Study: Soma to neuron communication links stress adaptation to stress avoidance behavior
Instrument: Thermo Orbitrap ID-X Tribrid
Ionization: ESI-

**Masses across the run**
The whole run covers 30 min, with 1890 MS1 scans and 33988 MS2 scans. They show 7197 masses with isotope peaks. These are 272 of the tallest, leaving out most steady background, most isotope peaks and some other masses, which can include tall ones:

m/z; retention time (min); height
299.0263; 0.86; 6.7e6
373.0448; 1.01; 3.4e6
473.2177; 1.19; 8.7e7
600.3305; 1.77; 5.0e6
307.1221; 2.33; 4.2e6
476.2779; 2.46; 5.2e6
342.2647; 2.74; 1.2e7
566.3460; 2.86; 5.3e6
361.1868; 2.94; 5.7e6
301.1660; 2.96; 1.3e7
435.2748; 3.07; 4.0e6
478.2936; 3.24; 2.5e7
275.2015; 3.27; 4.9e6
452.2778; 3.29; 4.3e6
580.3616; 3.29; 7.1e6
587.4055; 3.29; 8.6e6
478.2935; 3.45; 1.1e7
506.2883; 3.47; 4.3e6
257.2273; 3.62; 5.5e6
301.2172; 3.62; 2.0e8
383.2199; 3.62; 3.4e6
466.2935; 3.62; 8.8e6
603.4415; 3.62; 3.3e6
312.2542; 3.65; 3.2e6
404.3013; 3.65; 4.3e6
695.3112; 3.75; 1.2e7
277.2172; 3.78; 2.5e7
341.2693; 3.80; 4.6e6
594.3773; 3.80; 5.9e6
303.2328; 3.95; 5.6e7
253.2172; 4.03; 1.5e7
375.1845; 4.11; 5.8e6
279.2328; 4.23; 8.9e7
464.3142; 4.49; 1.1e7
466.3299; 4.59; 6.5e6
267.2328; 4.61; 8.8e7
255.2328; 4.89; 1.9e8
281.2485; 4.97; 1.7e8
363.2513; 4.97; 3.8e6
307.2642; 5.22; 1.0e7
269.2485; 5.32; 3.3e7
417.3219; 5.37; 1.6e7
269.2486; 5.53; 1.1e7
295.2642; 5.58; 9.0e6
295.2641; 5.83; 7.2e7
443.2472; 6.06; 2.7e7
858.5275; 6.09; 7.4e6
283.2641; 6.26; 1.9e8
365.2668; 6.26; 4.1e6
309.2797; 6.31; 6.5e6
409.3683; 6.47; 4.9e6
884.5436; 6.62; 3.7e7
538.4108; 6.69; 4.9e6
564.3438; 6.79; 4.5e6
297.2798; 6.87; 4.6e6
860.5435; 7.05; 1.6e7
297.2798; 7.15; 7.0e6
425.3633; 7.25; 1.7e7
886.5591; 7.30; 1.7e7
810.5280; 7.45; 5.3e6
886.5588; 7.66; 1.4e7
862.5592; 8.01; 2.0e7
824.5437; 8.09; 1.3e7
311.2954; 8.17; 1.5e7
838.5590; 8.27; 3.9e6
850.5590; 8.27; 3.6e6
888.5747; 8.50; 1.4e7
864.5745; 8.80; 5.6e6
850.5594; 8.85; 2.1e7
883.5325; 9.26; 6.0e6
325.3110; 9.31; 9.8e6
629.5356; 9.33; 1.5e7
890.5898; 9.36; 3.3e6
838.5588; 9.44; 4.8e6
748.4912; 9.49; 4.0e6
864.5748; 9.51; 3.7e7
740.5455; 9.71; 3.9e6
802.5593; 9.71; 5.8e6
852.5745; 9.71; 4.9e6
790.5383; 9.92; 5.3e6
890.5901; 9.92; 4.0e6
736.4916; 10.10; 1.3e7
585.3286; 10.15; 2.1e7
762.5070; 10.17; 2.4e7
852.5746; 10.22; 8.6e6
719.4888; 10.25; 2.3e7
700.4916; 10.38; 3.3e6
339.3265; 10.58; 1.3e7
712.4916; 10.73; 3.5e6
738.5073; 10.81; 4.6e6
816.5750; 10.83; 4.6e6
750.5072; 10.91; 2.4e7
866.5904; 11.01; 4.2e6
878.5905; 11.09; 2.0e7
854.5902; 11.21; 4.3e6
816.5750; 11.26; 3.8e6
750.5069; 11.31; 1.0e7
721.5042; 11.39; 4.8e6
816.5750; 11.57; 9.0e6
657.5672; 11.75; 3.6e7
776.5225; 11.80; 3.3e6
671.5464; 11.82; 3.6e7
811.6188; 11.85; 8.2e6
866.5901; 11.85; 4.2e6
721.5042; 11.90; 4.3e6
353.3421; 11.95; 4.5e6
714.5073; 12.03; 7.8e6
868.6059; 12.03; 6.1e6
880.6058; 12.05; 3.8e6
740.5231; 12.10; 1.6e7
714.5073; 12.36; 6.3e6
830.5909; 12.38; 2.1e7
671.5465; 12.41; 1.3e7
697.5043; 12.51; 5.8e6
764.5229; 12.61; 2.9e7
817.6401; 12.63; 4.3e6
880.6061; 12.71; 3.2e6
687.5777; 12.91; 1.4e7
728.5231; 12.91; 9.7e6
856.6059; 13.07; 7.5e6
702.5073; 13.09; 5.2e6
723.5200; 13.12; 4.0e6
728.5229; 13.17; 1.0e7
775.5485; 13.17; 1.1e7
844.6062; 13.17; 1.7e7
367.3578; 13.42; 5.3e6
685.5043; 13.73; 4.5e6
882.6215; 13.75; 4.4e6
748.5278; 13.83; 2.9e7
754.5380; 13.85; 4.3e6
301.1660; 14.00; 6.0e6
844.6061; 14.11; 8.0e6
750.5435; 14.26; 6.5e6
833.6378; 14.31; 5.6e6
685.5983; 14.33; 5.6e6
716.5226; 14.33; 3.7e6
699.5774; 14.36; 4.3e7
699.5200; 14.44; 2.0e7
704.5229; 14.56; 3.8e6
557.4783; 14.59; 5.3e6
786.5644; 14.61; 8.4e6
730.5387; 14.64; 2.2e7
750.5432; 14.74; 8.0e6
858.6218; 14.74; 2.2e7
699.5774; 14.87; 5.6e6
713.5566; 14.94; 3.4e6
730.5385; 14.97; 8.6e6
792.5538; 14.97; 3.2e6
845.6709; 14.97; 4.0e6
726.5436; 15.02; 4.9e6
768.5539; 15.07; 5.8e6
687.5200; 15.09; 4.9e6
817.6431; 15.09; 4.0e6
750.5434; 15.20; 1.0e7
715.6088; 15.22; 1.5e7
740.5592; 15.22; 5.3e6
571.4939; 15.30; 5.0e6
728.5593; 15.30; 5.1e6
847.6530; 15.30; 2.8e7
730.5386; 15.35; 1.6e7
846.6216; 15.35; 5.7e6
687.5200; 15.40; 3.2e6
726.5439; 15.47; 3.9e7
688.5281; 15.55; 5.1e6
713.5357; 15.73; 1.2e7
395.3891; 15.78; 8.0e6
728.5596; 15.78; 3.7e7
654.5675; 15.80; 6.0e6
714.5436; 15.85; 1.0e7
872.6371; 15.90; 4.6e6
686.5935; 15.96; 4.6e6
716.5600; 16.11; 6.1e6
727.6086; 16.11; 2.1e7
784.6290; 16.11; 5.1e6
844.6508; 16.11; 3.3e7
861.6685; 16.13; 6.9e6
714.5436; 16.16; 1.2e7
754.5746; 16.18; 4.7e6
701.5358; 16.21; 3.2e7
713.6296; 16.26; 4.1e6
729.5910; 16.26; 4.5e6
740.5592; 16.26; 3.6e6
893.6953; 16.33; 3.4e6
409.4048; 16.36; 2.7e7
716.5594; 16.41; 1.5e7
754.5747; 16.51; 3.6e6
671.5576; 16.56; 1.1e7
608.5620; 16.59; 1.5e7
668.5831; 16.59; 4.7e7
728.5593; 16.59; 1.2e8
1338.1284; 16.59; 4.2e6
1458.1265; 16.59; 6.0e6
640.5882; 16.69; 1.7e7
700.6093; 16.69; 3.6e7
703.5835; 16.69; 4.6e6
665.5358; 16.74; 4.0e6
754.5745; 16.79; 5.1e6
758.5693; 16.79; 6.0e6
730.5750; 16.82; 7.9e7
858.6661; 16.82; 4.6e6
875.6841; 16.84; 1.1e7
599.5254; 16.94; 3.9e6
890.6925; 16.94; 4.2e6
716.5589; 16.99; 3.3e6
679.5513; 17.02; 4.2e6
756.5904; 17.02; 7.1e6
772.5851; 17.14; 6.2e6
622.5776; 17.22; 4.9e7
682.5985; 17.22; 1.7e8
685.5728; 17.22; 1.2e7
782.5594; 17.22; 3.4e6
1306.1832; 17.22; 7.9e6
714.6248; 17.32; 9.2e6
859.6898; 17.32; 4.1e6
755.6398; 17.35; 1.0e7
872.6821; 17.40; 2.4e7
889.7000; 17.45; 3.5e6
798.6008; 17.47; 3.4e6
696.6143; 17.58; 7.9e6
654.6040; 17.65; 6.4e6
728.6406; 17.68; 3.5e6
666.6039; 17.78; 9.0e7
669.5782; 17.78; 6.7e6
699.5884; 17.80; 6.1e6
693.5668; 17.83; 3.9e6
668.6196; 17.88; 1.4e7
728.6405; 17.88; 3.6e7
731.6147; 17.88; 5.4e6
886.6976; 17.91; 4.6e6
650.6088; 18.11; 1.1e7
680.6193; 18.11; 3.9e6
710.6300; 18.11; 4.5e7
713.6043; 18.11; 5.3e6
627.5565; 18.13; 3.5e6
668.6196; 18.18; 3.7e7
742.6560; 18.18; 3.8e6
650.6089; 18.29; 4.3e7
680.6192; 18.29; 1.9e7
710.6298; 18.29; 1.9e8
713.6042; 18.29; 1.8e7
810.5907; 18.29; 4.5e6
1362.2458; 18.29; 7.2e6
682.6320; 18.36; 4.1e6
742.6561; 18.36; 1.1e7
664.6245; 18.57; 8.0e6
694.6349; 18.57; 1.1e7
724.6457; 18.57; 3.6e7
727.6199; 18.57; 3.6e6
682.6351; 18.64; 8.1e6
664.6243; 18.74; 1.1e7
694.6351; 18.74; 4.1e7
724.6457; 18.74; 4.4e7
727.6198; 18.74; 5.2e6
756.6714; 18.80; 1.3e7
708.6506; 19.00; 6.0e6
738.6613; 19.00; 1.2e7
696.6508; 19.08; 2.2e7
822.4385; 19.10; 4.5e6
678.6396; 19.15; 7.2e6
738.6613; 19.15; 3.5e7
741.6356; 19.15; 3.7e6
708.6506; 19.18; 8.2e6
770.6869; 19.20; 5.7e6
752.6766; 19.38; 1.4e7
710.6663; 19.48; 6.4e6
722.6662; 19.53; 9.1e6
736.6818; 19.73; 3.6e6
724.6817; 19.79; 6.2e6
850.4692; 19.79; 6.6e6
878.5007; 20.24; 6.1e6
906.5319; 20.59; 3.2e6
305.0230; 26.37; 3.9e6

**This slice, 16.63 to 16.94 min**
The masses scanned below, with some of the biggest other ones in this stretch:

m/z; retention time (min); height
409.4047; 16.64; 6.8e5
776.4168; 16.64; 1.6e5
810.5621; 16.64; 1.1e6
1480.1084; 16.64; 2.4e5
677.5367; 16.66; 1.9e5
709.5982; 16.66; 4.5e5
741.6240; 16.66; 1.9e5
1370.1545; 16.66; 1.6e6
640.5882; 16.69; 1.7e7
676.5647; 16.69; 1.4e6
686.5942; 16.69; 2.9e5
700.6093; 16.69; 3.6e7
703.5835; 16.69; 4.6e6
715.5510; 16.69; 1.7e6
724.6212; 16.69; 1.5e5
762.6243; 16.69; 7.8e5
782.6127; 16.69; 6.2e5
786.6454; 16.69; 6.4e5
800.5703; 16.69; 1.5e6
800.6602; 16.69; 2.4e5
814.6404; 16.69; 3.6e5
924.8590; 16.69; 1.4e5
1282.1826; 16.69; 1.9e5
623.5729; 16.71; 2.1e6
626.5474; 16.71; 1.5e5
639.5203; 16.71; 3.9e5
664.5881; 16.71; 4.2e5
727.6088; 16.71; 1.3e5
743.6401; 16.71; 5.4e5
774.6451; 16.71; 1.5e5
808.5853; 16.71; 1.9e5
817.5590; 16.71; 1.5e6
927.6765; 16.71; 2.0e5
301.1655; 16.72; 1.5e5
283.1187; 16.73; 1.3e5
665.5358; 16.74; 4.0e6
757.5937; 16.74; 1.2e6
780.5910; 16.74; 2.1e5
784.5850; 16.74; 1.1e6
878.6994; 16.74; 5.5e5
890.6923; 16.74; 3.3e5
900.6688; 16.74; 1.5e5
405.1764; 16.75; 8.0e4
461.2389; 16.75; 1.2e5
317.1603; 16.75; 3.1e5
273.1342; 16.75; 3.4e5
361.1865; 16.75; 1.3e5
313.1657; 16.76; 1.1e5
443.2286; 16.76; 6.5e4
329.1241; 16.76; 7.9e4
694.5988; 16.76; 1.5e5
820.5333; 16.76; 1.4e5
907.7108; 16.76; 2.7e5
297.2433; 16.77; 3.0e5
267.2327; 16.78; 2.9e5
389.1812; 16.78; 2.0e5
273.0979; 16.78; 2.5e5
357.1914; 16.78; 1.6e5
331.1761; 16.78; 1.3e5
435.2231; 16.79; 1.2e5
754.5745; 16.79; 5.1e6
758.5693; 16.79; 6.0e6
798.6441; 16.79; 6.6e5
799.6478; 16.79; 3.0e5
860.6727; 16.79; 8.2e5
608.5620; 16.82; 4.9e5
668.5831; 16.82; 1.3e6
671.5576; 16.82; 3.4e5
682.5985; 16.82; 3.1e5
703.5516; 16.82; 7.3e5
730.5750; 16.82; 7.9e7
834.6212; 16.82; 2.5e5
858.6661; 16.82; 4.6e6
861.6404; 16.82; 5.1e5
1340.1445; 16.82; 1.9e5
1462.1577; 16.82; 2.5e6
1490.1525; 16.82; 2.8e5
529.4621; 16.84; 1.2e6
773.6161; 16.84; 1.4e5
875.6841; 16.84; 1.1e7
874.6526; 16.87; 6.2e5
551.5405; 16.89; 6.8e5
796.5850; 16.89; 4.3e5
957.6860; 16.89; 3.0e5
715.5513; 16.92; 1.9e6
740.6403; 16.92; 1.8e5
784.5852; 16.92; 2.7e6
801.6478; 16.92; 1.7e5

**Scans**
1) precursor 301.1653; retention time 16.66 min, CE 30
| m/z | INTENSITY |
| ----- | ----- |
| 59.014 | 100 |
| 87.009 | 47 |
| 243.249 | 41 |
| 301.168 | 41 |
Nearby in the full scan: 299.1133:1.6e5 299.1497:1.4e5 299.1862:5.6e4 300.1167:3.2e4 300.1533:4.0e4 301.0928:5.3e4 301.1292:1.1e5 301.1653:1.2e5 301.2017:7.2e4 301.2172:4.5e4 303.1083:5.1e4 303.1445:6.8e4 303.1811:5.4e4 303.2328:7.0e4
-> Composition C15H25O6-; not identified further.
Annotated peaks: 301.168 = C15H25O6- precursor; 87.009 = C3H3O3-; 59.014 = C2H3O2-

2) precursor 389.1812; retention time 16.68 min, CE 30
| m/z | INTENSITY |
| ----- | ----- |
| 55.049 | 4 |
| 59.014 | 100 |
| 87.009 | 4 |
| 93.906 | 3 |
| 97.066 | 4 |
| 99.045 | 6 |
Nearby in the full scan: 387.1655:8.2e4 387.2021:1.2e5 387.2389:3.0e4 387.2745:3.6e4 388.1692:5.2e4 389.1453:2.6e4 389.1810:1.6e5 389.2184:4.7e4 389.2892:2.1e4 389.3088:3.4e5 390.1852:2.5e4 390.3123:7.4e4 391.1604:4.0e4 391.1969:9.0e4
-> Composition C18H29O9-; not identified further.
Annotated peaks: 99.045 = C5H7O2-; 97.066 = C6H9O-; 59.014 = C2H3O2-

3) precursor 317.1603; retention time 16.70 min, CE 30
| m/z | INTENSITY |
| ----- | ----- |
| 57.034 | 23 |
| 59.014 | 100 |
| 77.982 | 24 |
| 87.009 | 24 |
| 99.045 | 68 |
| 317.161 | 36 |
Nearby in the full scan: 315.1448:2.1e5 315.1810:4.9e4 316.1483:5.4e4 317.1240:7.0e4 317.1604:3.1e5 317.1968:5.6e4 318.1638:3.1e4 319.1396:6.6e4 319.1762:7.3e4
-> Composition C15H25O7-; not identified further.
Annotated peaks: 317.161 = C15H25O7- precursor; 99.045 = C5H7O2-; 87.009 = C3H3O3-; 59.014 = C2H3O2-; 57.034 = C3H5O-

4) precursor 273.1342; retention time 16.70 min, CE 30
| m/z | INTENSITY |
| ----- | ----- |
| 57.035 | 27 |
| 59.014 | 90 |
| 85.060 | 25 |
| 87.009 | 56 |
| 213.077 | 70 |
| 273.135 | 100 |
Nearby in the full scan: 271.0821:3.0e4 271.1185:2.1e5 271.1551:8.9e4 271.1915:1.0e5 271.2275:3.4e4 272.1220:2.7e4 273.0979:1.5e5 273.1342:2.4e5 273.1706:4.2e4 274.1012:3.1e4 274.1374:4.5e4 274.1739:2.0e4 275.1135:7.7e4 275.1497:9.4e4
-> Composition C13H21O6-; not identified further.
Annotated peaks: 273.135 = C13H21O6- precursor; 213.077 = C10H13O5- loss of C3H8O; 87.009 = C3H3O3- loss of C10H18O3; 59.014 = C2H3O2-; 57.035 = C3H5O-

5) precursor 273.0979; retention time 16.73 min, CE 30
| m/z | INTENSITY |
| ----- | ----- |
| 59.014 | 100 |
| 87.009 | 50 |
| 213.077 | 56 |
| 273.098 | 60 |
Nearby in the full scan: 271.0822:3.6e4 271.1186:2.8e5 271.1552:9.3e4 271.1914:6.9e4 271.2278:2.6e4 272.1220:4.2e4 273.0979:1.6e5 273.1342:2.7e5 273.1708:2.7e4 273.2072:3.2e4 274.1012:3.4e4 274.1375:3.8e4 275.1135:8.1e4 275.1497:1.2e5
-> Composition C12H17O7-; not identified further.
Annotated peaks: 273.098 = C12H17O7- precursor; 213.077 = C10H13O5- loss of C2H4O2; 87.009 = C3H3O3- loss of C9H14O4; 59.014 = C2H3O2-

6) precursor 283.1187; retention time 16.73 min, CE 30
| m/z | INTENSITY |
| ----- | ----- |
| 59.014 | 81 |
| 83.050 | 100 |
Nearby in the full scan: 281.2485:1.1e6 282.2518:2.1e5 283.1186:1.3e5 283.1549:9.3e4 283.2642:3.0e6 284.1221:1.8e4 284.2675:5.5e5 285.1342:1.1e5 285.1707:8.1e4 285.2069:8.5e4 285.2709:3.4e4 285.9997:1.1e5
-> Composition C14H19O6-; not identified further.
Annotated peaks: 83.050 = C5H7O-; 59.014 = C2H3O2-

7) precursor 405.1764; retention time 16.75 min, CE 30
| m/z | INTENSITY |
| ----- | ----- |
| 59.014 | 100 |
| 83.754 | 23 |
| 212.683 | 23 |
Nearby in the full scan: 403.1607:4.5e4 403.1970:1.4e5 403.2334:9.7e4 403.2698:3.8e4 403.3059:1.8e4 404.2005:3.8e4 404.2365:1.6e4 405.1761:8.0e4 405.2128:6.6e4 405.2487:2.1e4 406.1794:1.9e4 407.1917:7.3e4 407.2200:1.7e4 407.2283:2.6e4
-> Composition C18H29O10-; not identified further. This scan alone may not settle the call. The spectrum may be mixed.
Annotated peaks: 59.014 = C2H3O2-

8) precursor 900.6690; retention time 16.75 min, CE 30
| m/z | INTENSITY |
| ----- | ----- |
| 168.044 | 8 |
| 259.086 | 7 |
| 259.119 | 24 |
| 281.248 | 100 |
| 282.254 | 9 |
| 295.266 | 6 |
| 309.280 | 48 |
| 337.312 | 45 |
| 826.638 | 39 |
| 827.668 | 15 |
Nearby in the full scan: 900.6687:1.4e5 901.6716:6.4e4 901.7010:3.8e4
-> C50H95NO10P-; most likely C48H92NO8P as [M+CH3COO]-. No structure assigned.
Annotated peaks: 337.312 = C22H41O2-; 309.280 = C20H37O2-; 281.248 = C18H33O2-; 259.119 = C12H19O6-; 168.044 = C11H6NO-

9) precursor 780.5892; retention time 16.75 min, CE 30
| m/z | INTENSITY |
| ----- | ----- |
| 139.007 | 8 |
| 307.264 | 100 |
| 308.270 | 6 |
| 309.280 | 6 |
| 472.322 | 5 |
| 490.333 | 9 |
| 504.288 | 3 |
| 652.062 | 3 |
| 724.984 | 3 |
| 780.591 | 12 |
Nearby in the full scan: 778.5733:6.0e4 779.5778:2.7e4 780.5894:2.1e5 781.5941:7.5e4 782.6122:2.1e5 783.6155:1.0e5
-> A weak lead: PE O-40:4, C45H84NO7P, [M-H]-. This scan alone may not settle the call.
Annotated peaks: 780.591 = C45H83NO7P- precursor; 309.280 = C20H37O2-; 307.264 = C20H35O2-

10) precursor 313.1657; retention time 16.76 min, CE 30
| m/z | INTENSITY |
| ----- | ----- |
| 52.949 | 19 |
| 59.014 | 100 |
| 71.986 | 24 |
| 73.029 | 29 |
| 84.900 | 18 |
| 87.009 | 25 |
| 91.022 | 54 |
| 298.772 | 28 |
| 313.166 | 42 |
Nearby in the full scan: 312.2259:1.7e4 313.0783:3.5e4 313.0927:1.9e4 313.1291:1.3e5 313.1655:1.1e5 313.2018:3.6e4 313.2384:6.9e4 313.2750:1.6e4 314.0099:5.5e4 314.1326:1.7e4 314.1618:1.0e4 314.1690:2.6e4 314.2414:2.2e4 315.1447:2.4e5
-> Tentative composition C16H25O6-. This scan alone may not settle the call. The spectrum may be mixed.
Annotated peaks: 313.166 = C16H25O6- precursor; 87.009 = C3H3O3-; 73.029 = C3H5O2-; 59.014 = C2H3O2-

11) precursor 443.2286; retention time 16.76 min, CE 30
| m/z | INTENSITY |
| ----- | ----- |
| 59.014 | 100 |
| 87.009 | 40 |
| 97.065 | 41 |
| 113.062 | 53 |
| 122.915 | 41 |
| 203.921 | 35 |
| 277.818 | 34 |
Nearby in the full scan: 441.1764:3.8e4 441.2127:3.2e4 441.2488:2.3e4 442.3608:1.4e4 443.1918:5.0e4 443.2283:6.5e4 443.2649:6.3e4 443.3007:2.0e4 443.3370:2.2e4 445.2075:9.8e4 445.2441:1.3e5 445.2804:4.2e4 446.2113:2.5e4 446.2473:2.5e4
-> Tentative composition C22H35O9-. This ion alone may not settle the call. The spectrum may be mixed.
Annotated peaks: 113.062 = C6H9O2-; 97.065 = C6H9O-; 87.009 = C3H3O3-; 59.014 = C2H3O2-

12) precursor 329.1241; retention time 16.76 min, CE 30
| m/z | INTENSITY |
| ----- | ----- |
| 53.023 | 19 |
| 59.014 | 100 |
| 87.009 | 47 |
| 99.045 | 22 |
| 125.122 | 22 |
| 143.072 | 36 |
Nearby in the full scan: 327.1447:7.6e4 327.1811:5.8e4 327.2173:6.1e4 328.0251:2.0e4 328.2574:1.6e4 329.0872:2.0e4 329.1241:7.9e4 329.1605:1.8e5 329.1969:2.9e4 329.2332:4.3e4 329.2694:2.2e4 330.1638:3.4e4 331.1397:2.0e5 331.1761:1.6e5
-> Tentative composition C15H21O8-. This scan alone may not settle the call. The spectrum may be mixed.
Annotated peaks: 143.072 = C7H11O3- loss of C8H10O5; 99.045 = C5H7O2-; 87.009 = C3H3O3-; 59.014 = C2H3O2-

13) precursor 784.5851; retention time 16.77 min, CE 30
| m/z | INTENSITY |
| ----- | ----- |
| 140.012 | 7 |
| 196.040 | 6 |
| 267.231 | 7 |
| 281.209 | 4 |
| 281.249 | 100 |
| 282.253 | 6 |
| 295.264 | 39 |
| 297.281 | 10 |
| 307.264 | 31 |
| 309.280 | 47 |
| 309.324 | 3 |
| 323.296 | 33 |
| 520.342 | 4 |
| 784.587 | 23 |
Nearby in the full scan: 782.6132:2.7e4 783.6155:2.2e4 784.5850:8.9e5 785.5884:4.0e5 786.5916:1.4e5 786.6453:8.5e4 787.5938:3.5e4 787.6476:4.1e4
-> Lipid: PE 39:2 (C44H84NO8P, [M-H]-). Only the total of carbons and double bonds is known.
Annotated peaks: 784.587 = C44H83NO8P- precursor; 323.296 = C21H39O2-; 309.280 = C20H37O2-; 307.264 = C20H35O2-; 297.281 = C19H37O2-; 295.264 = C19H35O2-; 281.249 = C18H33O2-; 140.012 = C2H7NO4P-

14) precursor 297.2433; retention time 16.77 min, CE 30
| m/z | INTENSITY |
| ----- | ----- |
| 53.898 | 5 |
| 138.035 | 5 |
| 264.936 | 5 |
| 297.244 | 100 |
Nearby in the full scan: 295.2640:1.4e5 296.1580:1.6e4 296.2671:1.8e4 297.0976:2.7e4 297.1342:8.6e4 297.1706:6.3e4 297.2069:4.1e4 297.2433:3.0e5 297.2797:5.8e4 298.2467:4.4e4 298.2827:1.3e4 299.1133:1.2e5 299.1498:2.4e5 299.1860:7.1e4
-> Tentative composition C18H33O3-.

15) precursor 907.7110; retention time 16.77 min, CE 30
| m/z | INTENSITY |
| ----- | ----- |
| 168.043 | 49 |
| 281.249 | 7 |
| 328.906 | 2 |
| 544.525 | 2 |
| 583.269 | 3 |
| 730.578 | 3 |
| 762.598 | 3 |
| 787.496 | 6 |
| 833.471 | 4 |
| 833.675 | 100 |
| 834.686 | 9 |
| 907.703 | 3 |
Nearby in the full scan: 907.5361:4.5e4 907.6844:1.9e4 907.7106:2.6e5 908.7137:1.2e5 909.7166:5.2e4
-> C49H100N2O10P-; most likely C47H97N2O8P as [M+CH3COO]-. No structure assigned.
Annotated peaks: 907.703 = C49H100N2O10P- precursor; 833.675 = C46H94N2O8P- loss of C3H6O2; 281.249 = C18H33O2-; 168.043 = C4H11NO4P-

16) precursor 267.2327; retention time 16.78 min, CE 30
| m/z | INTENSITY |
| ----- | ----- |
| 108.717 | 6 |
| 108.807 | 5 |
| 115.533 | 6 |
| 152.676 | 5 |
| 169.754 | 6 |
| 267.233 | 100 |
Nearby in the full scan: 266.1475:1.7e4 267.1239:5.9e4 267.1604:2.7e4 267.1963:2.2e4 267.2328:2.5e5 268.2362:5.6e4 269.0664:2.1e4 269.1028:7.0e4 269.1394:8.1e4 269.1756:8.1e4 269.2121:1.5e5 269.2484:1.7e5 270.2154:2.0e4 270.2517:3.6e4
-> Composition C17H31O2-; not identified further. This scan alone may not settle the call.

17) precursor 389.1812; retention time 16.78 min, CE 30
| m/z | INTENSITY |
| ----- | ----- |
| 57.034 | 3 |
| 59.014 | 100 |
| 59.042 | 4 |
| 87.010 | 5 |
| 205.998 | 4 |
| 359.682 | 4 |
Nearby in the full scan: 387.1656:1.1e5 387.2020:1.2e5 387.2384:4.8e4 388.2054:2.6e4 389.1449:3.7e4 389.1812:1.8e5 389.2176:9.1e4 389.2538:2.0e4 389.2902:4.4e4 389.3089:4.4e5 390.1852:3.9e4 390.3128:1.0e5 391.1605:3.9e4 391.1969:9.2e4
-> Composition C18H29O9-; not identified further.
Annotated peaks: 87.010 = C3H3O3-; 59.014 = C2H3O2-

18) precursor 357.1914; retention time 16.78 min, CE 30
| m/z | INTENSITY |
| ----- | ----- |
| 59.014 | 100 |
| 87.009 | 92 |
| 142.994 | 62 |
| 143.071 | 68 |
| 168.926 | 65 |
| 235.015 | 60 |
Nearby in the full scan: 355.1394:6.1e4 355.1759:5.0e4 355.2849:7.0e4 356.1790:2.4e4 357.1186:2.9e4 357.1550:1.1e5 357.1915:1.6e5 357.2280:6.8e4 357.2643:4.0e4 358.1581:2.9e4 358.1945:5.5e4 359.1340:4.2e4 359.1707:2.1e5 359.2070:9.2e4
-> Tentative composition C18H29O7-. The spectrum may be mixed.
Annotated peaks: 143.071 = C7H11O3-; 87.009 = C3H3O3-; 59.014 = C2H3O2-

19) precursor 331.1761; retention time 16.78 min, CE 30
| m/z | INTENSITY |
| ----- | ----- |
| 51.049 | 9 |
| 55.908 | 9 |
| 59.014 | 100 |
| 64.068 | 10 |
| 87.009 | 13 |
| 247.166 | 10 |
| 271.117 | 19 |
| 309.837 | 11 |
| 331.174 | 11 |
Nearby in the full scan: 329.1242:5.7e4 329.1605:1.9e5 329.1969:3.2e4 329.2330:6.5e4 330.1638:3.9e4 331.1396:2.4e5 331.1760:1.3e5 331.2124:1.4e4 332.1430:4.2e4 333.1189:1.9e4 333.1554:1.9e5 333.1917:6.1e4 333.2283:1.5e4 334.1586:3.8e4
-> Tentative composition C16H27O7-. This scan alone may not settle the call. The spectrum may be mixed.
Annotated peaks: 331.174 = C16H27O7- precursor; 87.009 = C3H3O3-; 59.014 = C2H3O2-

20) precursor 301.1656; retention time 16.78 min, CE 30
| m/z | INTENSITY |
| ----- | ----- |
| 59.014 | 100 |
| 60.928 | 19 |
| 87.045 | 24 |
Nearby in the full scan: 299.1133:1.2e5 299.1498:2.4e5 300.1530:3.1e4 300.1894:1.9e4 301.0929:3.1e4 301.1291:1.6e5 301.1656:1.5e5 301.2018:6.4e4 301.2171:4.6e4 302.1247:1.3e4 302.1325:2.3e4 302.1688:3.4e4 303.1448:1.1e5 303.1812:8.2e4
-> Composition C15H25O6-; not identified further.
Annotated peaks: 87.045 = C4H7O2-; 59.014 = C2H3O2-

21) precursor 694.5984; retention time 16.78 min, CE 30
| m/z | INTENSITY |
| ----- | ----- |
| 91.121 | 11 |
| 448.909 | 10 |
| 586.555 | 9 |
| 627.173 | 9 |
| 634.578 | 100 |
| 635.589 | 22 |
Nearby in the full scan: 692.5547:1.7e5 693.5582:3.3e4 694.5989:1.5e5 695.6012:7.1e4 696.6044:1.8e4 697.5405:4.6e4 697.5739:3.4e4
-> Tentative composition C42H80NO6-.
Annotated peaks: 634.578 = C40H76NO4- loss of C2H4O2; 586.555 = C39H72NO2- loss of C3H8O4

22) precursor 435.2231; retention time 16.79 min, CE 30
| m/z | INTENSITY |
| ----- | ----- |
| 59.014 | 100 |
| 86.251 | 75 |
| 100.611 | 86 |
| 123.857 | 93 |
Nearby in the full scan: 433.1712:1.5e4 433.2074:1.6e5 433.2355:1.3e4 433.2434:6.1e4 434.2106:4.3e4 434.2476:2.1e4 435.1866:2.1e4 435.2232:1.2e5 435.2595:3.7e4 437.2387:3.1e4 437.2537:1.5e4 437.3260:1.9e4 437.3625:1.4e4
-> Tentative composition C20H35O10-. This scan alone may not settle the call. Some main peaks are unassigned, so the spectrum may be mixed.

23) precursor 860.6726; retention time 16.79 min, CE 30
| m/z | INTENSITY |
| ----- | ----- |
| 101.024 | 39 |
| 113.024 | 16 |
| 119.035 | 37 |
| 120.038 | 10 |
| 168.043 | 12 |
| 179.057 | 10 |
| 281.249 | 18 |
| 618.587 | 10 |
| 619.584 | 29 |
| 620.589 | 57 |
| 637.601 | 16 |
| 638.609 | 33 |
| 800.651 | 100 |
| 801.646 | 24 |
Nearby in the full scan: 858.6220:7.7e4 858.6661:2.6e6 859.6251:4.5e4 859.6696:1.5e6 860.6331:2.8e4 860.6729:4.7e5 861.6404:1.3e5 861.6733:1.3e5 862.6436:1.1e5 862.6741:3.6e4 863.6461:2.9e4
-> Tentative composition C48H92NO11-. What was isolated is the M+2 isotope of that ion.

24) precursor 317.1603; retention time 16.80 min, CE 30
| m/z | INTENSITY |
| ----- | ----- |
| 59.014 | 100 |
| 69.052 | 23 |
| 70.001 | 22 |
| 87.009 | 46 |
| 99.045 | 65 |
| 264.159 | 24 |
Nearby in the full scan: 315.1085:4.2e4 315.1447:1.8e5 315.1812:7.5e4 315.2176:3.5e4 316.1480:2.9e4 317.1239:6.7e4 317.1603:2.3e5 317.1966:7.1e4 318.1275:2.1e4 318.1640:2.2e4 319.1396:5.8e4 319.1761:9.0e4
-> Tentative composition C15H25O7-.
Annotated peaks: 99.045 = C5H7O2-; 87.009 = C3H3O3-; 59.014 = C2H3O2-

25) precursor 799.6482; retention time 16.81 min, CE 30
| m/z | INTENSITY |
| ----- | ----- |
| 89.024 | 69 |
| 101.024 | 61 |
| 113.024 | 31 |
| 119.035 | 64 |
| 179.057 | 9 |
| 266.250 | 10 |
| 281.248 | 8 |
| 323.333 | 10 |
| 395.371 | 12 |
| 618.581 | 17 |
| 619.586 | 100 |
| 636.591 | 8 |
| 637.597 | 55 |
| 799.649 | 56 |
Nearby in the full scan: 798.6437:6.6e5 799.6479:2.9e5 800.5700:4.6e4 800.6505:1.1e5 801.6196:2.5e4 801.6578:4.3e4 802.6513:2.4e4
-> Composition C46H88NO9-; not identified further. What was isolated is the M+1 isotope of that ion.

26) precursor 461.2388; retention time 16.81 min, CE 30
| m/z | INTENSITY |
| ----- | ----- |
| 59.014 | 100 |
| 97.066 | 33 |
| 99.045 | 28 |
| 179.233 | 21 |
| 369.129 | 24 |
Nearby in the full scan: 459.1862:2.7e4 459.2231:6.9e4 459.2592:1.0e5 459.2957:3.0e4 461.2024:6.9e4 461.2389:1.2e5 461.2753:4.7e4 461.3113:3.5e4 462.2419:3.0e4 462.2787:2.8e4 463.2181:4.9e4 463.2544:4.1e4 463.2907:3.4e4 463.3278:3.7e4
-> Tentative composition C22H37O10-. The spectrum may be mixed.
Annotated peaks: 99.045 = C5H7O2-; 97.066 = C6H9O-; 59.014 = C2H3O2-

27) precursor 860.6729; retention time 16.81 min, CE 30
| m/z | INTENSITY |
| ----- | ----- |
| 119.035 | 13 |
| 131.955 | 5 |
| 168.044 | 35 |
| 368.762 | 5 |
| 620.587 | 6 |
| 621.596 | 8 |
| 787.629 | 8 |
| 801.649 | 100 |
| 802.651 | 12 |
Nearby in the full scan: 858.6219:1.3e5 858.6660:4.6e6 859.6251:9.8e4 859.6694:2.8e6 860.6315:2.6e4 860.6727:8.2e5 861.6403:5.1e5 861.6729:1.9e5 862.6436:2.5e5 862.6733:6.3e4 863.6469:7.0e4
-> Tentative composition C48H92NO11-. What was isolated is the M+2 isotope of that ion.

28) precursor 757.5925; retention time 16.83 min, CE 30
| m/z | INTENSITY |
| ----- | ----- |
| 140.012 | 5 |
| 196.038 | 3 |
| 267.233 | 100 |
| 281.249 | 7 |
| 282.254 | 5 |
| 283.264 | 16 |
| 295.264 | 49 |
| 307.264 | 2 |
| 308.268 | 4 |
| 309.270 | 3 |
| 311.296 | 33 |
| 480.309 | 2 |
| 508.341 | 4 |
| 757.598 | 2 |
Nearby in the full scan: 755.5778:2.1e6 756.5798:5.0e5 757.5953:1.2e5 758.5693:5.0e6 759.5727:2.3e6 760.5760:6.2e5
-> Likely the lipid PE O-38:2 (C43H84NO7P, [M-H]-). What was isolated is the M+1 isotope of that ion.

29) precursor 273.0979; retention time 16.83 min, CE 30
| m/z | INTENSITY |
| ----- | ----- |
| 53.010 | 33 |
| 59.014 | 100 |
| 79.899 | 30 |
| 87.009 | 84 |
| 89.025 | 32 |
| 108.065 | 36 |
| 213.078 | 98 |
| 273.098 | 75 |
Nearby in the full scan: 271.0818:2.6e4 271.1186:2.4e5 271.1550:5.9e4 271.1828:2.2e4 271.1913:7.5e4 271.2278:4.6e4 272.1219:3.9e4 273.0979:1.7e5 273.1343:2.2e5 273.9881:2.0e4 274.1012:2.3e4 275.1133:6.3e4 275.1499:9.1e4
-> Composition C12H17O7-; not identified further. This scan alone may not settle the call. The spectrum may be mixed.
Annotated peaks: 273.098 = C12H17O7- precursor; 89.025 = C3H5O3- loss of C9H12O4; 87.009 = C3H3O3- loss of C9H14O4; 59.014 = C2H3O2-

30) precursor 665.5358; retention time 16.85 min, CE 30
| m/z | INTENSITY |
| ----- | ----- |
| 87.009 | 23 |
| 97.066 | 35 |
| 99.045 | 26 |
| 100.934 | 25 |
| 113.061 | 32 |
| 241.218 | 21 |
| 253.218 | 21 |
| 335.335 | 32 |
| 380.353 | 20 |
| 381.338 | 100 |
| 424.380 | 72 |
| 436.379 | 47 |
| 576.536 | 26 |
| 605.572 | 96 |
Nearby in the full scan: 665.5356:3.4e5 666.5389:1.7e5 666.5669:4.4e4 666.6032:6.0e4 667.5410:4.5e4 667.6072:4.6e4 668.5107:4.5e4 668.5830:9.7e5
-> Tentative composition C40H73O7-.

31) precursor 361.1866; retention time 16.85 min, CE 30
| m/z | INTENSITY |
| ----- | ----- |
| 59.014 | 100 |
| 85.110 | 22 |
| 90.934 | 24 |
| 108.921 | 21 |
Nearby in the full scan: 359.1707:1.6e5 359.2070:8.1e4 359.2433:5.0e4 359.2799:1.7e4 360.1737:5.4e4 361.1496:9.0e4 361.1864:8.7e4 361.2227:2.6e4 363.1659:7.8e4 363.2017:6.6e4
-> Tentative composition C17H29O8-. The spectrum may be mixed.
Annotated peaks: 59.014 = C2H3O2-

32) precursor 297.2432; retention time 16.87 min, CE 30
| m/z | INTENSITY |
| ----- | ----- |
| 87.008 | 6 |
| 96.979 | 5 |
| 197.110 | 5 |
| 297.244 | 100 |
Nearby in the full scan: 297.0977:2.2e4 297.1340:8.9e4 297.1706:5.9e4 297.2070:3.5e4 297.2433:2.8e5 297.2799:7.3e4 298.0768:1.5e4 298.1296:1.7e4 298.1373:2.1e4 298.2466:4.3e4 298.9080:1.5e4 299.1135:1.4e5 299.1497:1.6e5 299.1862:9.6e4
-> Tentative composition C18H33O3-. The spectrum may be mixed.

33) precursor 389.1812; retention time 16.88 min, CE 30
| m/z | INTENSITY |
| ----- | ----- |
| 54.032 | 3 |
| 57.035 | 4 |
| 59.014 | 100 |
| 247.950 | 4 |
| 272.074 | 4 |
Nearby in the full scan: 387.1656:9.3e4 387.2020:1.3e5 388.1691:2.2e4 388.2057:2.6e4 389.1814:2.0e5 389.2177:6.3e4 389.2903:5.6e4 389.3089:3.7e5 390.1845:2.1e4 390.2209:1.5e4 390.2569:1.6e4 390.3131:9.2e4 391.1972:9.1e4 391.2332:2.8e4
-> Composition C18H29O9-; not identified further.
Annotated peaks: 59.014 = C2H3O2-

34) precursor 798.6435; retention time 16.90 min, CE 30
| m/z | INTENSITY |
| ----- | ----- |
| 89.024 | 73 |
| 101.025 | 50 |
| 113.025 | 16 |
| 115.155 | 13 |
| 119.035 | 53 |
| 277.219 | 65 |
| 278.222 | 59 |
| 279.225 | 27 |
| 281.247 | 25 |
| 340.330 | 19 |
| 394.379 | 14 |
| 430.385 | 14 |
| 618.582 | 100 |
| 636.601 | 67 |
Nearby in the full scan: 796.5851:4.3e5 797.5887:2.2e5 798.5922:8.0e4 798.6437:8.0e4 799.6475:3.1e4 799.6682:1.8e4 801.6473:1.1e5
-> C46H88NO9-; most likely C46H89NO9 as [M-H]-. No structure assigned. The spectrum may be mixed.

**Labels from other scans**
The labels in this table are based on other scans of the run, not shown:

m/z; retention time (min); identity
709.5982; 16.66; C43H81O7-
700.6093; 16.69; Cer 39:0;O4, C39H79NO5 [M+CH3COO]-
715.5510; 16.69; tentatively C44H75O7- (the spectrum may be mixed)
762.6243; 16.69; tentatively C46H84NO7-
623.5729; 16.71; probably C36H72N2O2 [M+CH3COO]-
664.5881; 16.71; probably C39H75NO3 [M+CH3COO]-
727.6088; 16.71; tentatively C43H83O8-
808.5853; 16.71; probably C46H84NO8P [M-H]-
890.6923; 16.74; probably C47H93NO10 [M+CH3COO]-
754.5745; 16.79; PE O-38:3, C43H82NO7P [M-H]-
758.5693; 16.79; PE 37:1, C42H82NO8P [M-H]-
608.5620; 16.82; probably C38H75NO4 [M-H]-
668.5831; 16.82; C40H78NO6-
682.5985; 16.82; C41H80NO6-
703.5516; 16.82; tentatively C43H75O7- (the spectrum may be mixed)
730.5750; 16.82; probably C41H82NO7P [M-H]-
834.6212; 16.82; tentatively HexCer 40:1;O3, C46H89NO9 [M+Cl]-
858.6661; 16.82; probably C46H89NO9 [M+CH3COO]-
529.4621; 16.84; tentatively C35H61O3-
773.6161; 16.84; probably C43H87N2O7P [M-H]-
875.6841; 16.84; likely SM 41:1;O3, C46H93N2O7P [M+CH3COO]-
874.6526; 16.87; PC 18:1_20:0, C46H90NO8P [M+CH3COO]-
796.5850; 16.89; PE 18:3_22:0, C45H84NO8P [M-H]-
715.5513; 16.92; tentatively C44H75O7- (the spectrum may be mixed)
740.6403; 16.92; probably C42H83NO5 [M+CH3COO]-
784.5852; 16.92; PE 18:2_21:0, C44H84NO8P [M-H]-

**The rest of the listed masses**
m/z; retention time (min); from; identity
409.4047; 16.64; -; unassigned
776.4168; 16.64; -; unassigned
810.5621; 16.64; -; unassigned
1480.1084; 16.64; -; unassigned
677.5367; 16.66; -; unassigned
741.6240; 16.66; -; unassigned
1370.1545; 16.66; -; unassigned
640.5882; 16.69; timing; probably [M-H]- of the molecule that gives 700.6093 (Cer 39:0;O4)
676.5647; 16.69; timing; probably [M+Cl]- of the molecule that gives 700.6093 (Cer 39:0;O4)
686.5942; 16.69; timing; probably [M+HCOO]- of the molecule that gives 700.6093 (Cer 39:0;O4)
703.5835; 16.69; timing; probably [M+NO3]- of the molecule that gives 700.6093 (Cer 39:0;O4)
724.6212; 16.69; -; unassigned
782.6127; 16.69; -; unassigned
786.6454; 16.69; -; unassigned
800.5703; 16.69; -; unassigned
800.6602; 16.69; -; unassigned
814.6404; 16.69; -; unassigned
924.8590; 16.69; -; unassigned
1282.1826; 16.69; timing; probably [2M-H]- of the molecule that gives 700.6093 (Cer 39:0;O4)
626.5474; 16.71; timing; probably [M+NO3]- of the molecule that gives 623.5729 (C36H72N2O2)
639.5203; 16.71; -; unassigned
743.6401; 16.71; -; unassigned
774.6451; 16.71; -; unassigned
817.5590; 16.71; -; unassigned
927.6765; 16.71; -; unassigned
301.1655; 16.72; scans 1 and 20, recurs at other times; C15H25O6- (perhaps background, or a peak's tail)
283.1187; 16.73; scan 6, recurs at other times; C14H19O6- (perhaps background, or a peak's tail)
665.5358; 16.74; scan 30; tentatively C40H73O7-
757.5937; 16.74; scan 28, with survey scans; probably an isotope peak of 756.5901
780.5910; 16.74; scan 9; tentatively PE O-40:4, C45H84NO7P [M-H]-
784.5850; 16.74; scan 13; PE 39:2, C44H84NO8P [M-H]-
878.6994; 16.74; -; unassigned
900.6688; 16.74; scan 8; probably C48H92NO8P [M+CH3COO]-
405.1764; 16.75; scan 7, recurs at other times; probably C18H29O10- (the spectrum may be mixed) (perhaps background, or a peak's tail)
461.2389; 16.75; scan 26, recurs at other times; tentatively C22H37O10- (the spectrum may be mixed) (perhaps background, or a peak's tail)
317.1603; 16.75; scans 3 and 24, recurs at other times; C15H25O7- (perhaps background, or a peak's tail)
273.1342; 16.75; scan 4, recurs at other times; C13H21O6- (perhaps background, or a peak's tail)
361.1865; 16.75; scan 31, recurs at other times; tentatively C17H29O8- (the spectrum may be mixed) (perhaps background, or a peak's tail)
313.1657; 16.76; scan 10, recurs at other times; tentatively C16H25O6- (the spectrum may be mixed) (perhaps background, or a peak's tail)
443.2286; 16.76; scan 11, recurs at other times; tentatively C22H35O9- (the spectrum may be mixed) (perhaps background, or a peak's tail)
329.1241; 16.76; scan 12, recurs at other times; tentatively C15H21O8- (the spectrum may be mixed) (perhaps background, or a peak's tail)
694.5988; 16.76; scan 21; tentatively C42H80NO6-
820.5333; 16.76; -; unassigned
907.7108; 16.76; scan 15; probably C47H97N2O8P [M+CH3COO]-
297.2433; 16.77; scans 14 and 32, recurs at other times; tentatively C18H33O3- (perhaps background, or a peak's tail)
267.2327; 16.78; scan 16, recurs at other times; probably C17H31O2- (perhaps background, or a peak's tail)
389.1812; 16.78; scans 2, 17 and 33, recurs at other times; C18H29O9- (perhaps background, or a peak's tail)
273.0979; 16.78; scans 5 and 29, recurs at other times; C12H17O7- (perhaps background, or a peak's tail)
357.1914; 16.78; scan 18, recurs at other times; tentatively C18H29O7- (the spectrum may be mixed) (perhaps background, or a peak's tail)
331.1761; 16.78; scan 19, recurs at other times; tentatively C16H27O7- (the spectrum may be mixed) (perhaps background, or a peak's tail)
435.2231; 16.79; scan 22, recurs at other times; tentatively C20H35O10- (the spectrum may be mixed) (perhaps background, or a peak's tail)
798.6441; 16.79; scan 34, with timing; probably [M-H]- of the molecule that gives 834.6212 (tentatively HexCer 40:1;O3)
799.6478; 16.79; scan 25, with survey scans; probably an isotope peak of 798.6441
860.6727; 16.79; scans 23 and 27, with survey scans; probably an isotope peak of 858.6661
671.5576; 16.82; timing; probably [M+NO3]- of the molecule that gives 608.5620 (C38H75NO4)
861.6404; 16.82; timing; probably [M+NO3]- of the molecule that gives 834.6212 (tentatively HexCer 40:1;O3)
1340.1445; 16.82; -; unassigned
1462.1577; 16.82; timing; probably [2M-H]- of the molecule that gives 730.5750 (C41H82NO7P)
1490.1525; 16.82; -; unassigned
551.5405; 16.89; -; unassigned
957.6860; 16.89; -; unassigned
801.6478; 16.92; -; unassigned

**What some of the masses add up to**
- At 16.69 min, 6 masses probably come from one molecule, Cer 39:0;O4 (C39H79NO5): 700.6093 [M+CH3COO]-, 640.5882 [M-H]-, 686.5942 [M+HCOO]-, 676.5647 [M+Cl]-, 703.5835 [M+NO3]- and 1282.1826 [2M-H]-.
- At 16.71 min, 2 masses probably come from one molecule, C36H72N2O2: 623.5729 [M+CH3COO]- and 626.5474 [M+NO3]-.
- At 16.82 min, 3 masses probably come from one molecule, tentatively HexCer 40:1;O3 (C46H89NO9): 834.6212 [M+Cl]-, 798.6441 [M-H]- and 861.6404 [M+NO3]-.
- At 16.82 min, 2 masses probably come from one molecule, C41H82NO7P: 730.5750 [M-H]- and 1462.1577 [2M-H]-.
- At 16.82 min, 2 masses probably come from one molecule, C38H75NO4: 608.5620 [M-H]- and 671.5576 [M+NO3]-.